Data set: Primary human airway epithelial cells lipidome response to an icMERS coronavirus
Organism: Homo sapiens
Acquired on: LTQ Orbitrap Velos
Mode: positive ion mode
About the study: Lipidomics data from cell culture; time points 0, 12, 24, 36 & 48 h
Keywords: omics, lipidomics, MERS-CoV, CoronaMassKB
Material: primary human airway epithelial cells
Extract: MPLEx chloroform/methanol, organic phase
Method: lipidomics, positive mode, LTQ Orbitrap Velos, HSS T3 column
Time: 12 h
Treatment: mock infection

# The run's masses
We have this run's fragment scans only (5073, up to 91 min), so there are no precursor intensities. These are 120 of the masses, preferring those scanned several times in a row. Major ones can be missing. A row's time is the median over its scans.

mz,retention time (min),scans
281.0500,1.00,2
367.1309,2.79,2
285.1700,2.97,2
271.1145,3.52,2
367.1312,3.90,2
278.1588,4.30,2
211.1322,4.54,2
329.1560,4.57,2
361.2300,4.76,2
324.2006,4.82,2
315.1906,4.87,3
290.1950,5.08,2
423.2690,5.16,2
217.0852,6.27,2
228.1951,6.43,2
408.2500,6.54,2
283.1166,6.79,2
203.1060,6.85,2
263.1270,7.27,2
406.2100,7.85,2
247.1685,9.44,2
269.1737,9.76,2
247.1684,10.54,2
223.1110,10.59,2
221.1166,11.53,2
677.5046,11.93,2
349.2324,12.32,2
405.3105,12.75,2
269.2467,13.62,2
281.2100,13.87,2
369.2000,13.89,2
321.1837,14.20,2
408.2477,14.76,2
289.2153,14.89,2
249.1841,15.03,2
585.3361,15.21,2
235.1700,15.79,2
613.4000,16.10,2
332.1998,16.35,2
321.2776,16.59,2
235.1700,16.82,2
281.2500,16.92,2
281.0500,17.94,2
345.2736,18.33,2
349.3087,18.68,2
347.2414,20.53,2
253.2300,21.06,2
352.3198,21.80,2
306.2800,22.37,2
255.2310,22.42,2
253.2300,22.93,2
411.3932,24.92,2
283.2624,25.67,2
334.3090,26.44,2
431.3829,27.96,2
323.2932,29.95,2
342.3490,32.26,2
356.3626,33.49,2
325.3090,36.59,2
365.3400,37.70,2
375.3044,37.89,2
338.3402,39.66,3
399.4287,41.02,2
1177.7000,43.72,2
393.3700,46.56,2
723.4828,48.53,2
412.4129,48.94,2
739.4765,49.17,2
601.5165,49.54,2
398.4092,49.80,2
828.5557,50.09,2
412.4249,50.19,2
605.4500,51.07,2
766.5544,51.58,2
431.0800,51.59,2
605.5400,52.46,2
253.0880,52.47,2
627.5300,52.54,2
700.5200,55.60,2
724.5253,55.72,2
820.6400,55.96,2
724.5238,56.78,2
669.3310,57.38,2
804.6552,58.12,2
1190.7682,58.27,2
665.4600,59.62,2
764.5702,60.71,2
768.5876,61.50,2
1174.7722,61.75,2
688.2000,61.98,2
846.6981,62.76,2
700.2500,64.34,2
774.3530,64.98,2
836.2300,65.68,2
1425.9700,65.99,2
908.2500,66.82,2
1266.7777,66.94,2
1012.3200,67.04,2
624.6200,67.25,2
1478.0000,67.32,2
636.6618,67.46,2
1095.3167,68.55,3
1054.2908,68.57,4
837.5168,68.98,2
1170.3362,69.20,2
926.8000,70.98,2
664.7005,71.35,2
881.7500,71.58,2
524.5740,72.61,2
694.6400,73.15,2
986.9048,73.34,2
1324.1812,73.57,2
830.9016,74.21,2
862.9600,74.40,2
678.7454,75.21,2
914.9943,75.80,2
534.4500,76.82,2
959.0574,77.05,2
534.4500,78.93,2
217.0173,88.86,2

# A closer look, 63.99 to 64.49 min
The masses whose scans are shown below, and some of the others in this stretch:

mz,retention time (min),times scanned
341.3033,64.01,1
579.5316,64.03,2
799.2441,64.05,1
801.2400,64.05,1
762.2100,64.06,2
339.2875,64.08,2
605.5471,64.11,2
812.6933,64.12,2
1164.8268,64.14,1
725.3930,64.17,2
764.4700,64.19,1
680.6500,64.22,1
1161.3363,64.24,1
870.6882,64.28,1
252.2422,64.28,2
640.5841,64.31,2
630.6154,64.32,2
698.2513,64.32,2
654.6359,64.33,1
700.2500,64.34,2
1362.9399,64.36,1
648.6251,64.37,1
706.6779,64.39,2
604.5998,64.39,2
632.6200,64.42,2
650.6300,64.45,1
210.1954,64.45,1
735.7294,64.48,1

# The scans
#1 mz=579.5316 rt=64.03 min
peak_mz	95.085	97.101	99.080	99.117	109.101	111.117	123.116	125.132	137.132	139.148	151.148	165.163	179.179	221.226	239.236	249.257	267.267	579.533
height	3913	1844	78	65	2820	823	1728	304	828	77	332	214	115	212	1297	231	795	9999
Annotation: The ion is C37H71O4+.
Peaks:
  95.085 C7H11+
  97.101 C7H13+
  109.101 C8H13+
  111.117 C8H15+
  123.116 C9H15+
  125.132 C9H17+
  137.132 C10H17+
  151.148 C11H19+
  165.163 C12H21+
  221.226 C16H29+
  239.236 C16H31O+
  249.257 C18H33+
  267.267 C18H35O+
  579.533 C37H71O4+ (precursor)

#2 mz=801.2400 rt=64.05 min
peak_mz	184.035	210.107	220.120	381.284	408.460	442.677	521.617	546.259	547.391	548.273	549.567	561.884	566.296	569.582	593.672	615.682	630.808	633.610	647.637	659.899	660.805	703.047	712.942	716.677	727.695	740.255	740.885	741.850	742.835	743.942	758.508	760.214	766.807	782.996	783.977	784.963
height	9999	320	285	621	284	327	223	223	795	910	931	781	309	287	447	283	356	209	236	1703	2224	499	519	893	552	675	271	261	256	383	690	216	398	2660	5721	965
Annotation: Tentative composition C35H45O21+.

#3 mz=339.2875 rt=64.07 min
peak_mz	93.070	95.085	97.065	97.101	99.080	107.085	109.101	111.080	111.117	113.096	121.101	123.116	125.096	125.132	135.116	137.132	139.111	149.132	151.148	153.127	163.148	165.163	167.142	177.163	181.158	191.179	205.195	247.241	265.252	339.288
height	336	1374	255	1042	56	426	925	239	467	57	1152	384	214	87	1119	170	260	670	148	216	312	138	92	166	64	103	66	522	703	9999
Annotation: C21H39O3+; most likely C21H40O4 as [M+H-H2O]+. No structure assigned.
Peaks:
  93.070 C7H9+
  95.085 C7H11+
  97.065 C6H9O+
  97.101 C7H13+
  99.080 C6H11O+
  107.085 C8H11+
  109.101 C8H13+
  111.080 C7H11O+
  111.117 C8H15+
  113.096 C7H13O+
  121.101 C9H13+
  123.116 C9H15+
  125.096 C8H13O+
  125.132 C9H17+
  135.116 C10H15+
  137.132 C10H17+
  139.111 C9H15O+
  149.132 C11H17+ (C10H22O3 lost)
  151.148 C11H19+ (C10H20O3 lost)
  153.127 C10H17O+ (C11H22O2 lost)
  163.148 C12H19+ (C9H20O3 lost)
  165.163 C12H21+ (C9H18O3 lost)
  167.142 C11H19O+ (C10H20O2 lost)
  177.163 C13H21+ (C8H18O3 lost)
  181.158 C12H21O+ (C9H18O2 lost)
  191.179 C14H23+ (C7H16O3 lost)
  205.195 C15H25+ (C6H14O3 lost)
  247.241 C18H31+ (C3H8O3 lost)
  265.252 C18H33O+ (C3H6O2 lost)
  339.288 C21H39O3+ (precursor)

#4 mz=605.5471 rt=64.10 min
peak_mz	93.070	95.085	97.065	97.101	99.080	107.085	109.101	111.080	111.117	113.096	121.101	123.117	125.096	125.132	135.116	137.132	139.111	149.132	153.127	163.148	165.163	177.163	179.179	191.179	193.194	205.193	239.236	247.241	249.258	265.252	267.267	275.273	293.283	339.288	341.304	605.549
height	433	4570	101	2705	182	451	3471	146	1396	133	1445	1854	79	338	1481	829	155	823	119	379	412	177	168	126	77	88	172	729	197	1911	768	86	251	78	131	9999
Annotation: The ion is C39H73O4+. Class: Glycerolipids.
Peaks:
  93.070 C7H9+
  95.085 C7H11+
  97.101 C7H13+
  107.085 C8H11+
  109.101 C8H13+
  111.117 C8H15+
  121.101 C9H13+
  123.117 C9H15+
  125.132 C9H17+
  135.116 C10H15+
  137.132 C10H17+
  149.132 C11H17+
  163.148 C12H19+
  165.163 C12H21+
  247.241 C18H31+
  249.258 C18H33+
  265.252 C18H33O+
  267.267 C18H35O+
  293.283 C20H37O+
  605.549 C39H73O4+ (precursor)

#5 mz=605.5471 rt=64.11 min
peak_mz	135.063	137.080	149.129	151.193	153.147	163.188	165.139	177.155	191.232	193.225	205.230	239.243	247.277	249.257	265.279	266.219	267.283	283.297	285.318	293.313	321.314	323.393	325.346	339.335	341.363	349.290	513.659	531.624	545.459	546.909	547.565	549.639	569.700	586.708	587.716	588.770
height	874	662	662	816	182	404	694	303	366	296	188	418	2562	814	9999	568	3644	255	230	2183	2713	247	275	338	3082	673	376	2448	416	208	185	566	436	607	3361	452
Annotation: Tentative composition C39H73O4+.

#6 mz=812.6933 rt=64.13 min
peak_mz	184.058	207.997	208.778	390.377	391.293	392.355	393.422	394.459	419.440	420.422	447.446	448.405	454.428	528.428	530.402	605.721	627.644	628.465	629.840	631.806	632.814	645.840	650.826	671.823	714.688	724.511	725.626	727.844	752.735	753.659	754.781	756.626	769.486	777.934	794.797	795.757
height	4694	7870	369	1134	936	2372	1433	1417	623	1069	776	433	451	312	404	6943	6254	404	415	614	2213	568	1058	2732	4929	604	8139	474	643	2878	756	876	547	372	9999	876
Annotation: The ion is C48H94NO8+. A better scan would help confirm this.

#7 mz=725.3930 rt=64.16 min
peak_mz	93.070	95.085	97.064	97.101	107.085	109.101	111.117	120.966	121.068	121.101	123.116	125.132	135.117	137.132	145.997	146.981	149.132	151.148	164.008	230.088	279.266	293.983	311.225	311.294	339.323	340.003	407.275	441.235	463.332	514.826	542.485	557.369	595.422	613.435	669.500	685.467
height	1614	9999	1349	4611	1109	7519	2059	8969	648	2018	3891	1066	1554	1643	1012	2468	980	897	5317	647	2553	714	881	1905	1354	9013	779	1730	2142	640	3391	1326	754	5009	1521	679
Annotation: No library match. No confident formula. Fragments with one fitting formula: 151.148 C11H19+, 149.132 C11H17+, 137.132 C10H17+, 135.117 C10H15+, 125.132 C9H17+, 123.116 C9H15+, 121.101 C9H13+, 111.117 C8H15+, 109.101 C8H13+, 107.085 C8H11+, 97.101 C7H13+, 95.085 C7H11+, 93.070 C7H9+.

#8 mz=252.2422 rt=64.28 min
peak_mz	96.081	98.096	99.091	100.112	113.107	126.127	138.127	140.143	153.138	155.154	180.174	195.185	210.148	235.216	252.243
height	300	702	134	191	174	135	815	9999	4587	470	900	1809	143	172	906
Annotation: C15H30N3+; most likely C15H29N3 as [M+H]+. No structure assigned.
Peaks:
  98.096 C6H12N+ (C9H18N2 lost)
  138.127 C9H16N+ (C6H14N2 lost)
  140.143 C9H18N+ (C6H12N2 lost)
  153.138 C9H17N2+ (C6H13N lost)
  155.154 C9H19N2+ (C6H11N lost)
  180.174 C12H22N+ (C3H8N2 lost)
  195.185 C12H23N2+ (C3H7N lost)
  252.243 C15H30N3+ (precursor)

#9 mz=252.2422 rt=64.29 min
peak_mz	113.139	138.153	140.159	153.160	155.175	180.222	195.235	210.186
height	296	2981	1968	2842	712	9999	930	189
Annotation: The ion is C15H30N3+. A better scan would help confirm this. Much of the strong signal is not assigned to this ion.

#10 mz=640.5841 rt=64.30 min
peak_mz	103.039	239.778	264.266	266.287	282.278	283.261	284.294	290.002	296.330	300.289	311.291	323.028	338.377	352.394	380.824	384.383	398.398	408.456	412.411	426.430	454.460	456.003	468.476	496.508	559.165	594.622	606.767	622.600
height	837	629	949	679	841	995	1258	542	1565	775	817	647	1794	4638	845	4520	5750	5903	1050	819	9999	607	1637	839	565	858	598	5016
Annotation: Likely the lipid Cer 39:1;O4 (C39H77NO5, [M+H]+).
Peaks:
  103.039 C4H7O3+
  282.278 C18H36NO+
  284.294 C18H38NO+
  296.330 C20H42N+
  300.289 C18H38NO2+
  338.377 C23H48N+
  352.394 C24H50N+
  384.383 C24H50NO2+
  398.398 C25H52NO2+
  408.456 C28H58N+
  426.430 C27H56NO2+
  454.460 C29H60NO2+ (C10H18O3 lost)
  468.476 C30H62NO2+ (C9H16O3 lost)
  496.508 C32H66NO2+ (C7H12O3 lost)

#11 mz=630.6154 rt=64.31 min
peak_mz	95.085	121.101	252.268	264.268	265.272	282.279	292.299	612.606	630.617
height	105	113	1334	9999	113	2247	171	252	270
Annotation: Fragments are those of a ceramide. Mass fits Cer 18:1;O2/24:1, C42H81NO3, as [M+H-H2O]+. Double-bond positions are not determined.
Peaks:
  252.268 C17H34N+
  264.268 C18H34N+
  282.279 C18H36NO+
  630.617 C42H80NO2+ (precursor)

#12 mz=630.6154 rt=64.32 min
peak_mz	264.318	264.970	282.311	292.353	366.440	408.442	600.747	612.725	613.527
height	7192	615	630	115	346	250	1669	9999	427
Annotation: The ion is C42H80NO2+. A better scan would help confirm this. Much of the strong signal is not assigned to this ion.

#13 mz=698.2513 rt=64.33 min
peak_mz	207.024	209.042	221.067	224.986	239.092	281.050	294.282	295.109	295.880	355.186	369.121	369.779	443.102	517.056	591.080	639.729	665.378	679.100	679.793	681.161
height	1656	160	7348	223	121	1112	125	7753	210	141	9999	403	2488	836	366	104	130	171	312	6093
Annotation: Reads as siloxane background ion. A better scan would help confirm this.

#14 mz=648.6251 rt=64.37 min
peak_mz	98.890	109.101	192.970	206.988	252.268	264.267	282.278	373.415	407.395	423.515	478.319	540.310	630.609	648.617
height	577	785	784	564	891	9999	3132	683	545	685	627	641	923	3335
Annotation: Comes out with scan 11, and together they fit one molecule, C42H81NO3, as [M+H-H2O]+ there and [M+H]+ here. Fragments are those of a ceramide. Mass fits Cer 18:1;O2/24:1, C42H81NO3, as [M+H]+. Double-bond positions are not determined.
Peaks:
  109.101 C8H13+
  252.268 C17H34N+
  264.267 C18H34N+
  282.278 C18H36NO+

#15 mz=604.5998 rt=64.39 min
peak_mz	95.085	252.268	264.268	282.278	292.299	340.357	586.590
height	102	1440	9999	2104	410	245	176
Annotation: Fragments are those of a ceramide. Mass fits Cer 18:1;O2/22:0, C40H79NO3, as [M+H-H2O]+.
Peaks:
  252.268 C17H34N+
  264.268 C18H34N+
  282.278 C18H36NO+
  292.299 C20H38N+

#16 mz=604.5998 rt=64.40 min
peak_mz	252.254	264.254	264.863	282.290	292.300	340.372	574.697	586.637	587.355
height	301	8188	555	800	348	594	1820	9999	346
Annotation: The ion is C40H78NO2+. A better scan would help confirm this. Much of the strong signal is not assigned to this ion.

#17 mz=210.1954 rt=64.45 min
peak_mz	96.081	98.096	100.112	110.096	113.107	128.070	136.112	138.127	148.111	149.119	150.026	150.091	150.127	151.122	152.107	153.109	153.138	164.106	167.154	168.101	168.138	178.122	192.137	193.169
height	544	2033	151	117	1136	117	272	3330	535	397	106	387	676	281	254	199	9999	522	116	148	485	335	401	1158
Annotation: C12H24N3+; most likely C12H23N3 as [M+H]+. No structure assigned.
Peaks:
  96.081 C6H10N+ (C6H14N2 lost)
  98.096 C6H12N+ (C6H12N2 lost)
  113.107 C6H13N2+ (C6H11N lost)
  138.127 C9H16N+ (C3H8N2 lost)
  150.127 C10H16N+ (C2H8N2 lost)
  153.138 C9H17N2+ (C3H7N lost)
  193.169 C12H21N2+ (NH3 lost)

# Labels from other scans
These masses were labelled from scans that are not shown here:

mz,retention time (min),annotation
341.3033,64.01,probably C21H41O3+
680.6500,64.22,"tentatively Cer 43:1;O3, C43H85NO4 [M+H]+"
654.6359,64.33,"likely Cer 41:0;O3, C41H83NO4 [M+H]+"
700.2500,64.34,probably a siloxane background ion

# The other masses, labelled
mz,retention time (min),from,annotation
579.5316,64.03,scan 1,C37H71O4+
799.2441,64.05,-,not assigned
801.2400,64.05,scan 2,tentatively C35H45O21+
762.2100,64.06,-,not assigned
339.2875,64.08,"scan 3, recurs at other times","probably C21H40O4 [M+H-H2O]+ (perhaps background, or a peak's tail)"
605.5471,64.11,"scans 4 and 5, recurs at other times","C39H73O4+ (perhaps background, or a peak's tail)"
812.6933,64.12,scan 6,probably C48H94NO8+
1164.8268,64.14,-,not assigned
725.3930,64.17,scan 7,not assigned
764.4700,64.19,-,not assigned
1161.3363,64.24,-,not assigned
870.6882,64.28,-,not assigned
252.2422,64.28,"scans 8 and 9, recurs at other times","probably C15H29N3 [M+H]+ (perhaps background, or a peak's tail)"
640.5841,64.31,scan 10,"likely Cer 39:1;O4, C39H77NO5 [M+H]+"
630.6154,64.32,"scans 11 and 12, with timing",probably [M+H-H2O]+ of the molecule that gives 648.6251 (Cer 18:1;O2/24:1)
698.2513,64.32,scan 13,probably a siloxane background ion
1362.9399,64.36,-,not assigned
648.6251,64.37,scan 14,"Cer 18:1;O2/24:1, C42H81NO3 [M+H]+"
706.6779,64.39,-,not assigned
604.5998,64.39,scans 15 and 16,"Cer 18:1;O2/22:0, C40H79NO3 [M+H-H2O]+"
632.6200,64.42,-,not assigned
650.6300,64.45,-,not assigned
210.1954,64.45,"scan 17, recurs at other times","probably C12H23N3 [M+H]+ (perhaps background, or a peak's tail)"
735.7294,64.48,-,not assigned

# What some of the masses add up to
- At 64.37 min, 2 masses probably come from one molecule, Cer 18:1;O2/24:1 (C42H81NO3): 648.6251 [M+H]+ and 630.6154 [M+H-H2O]+.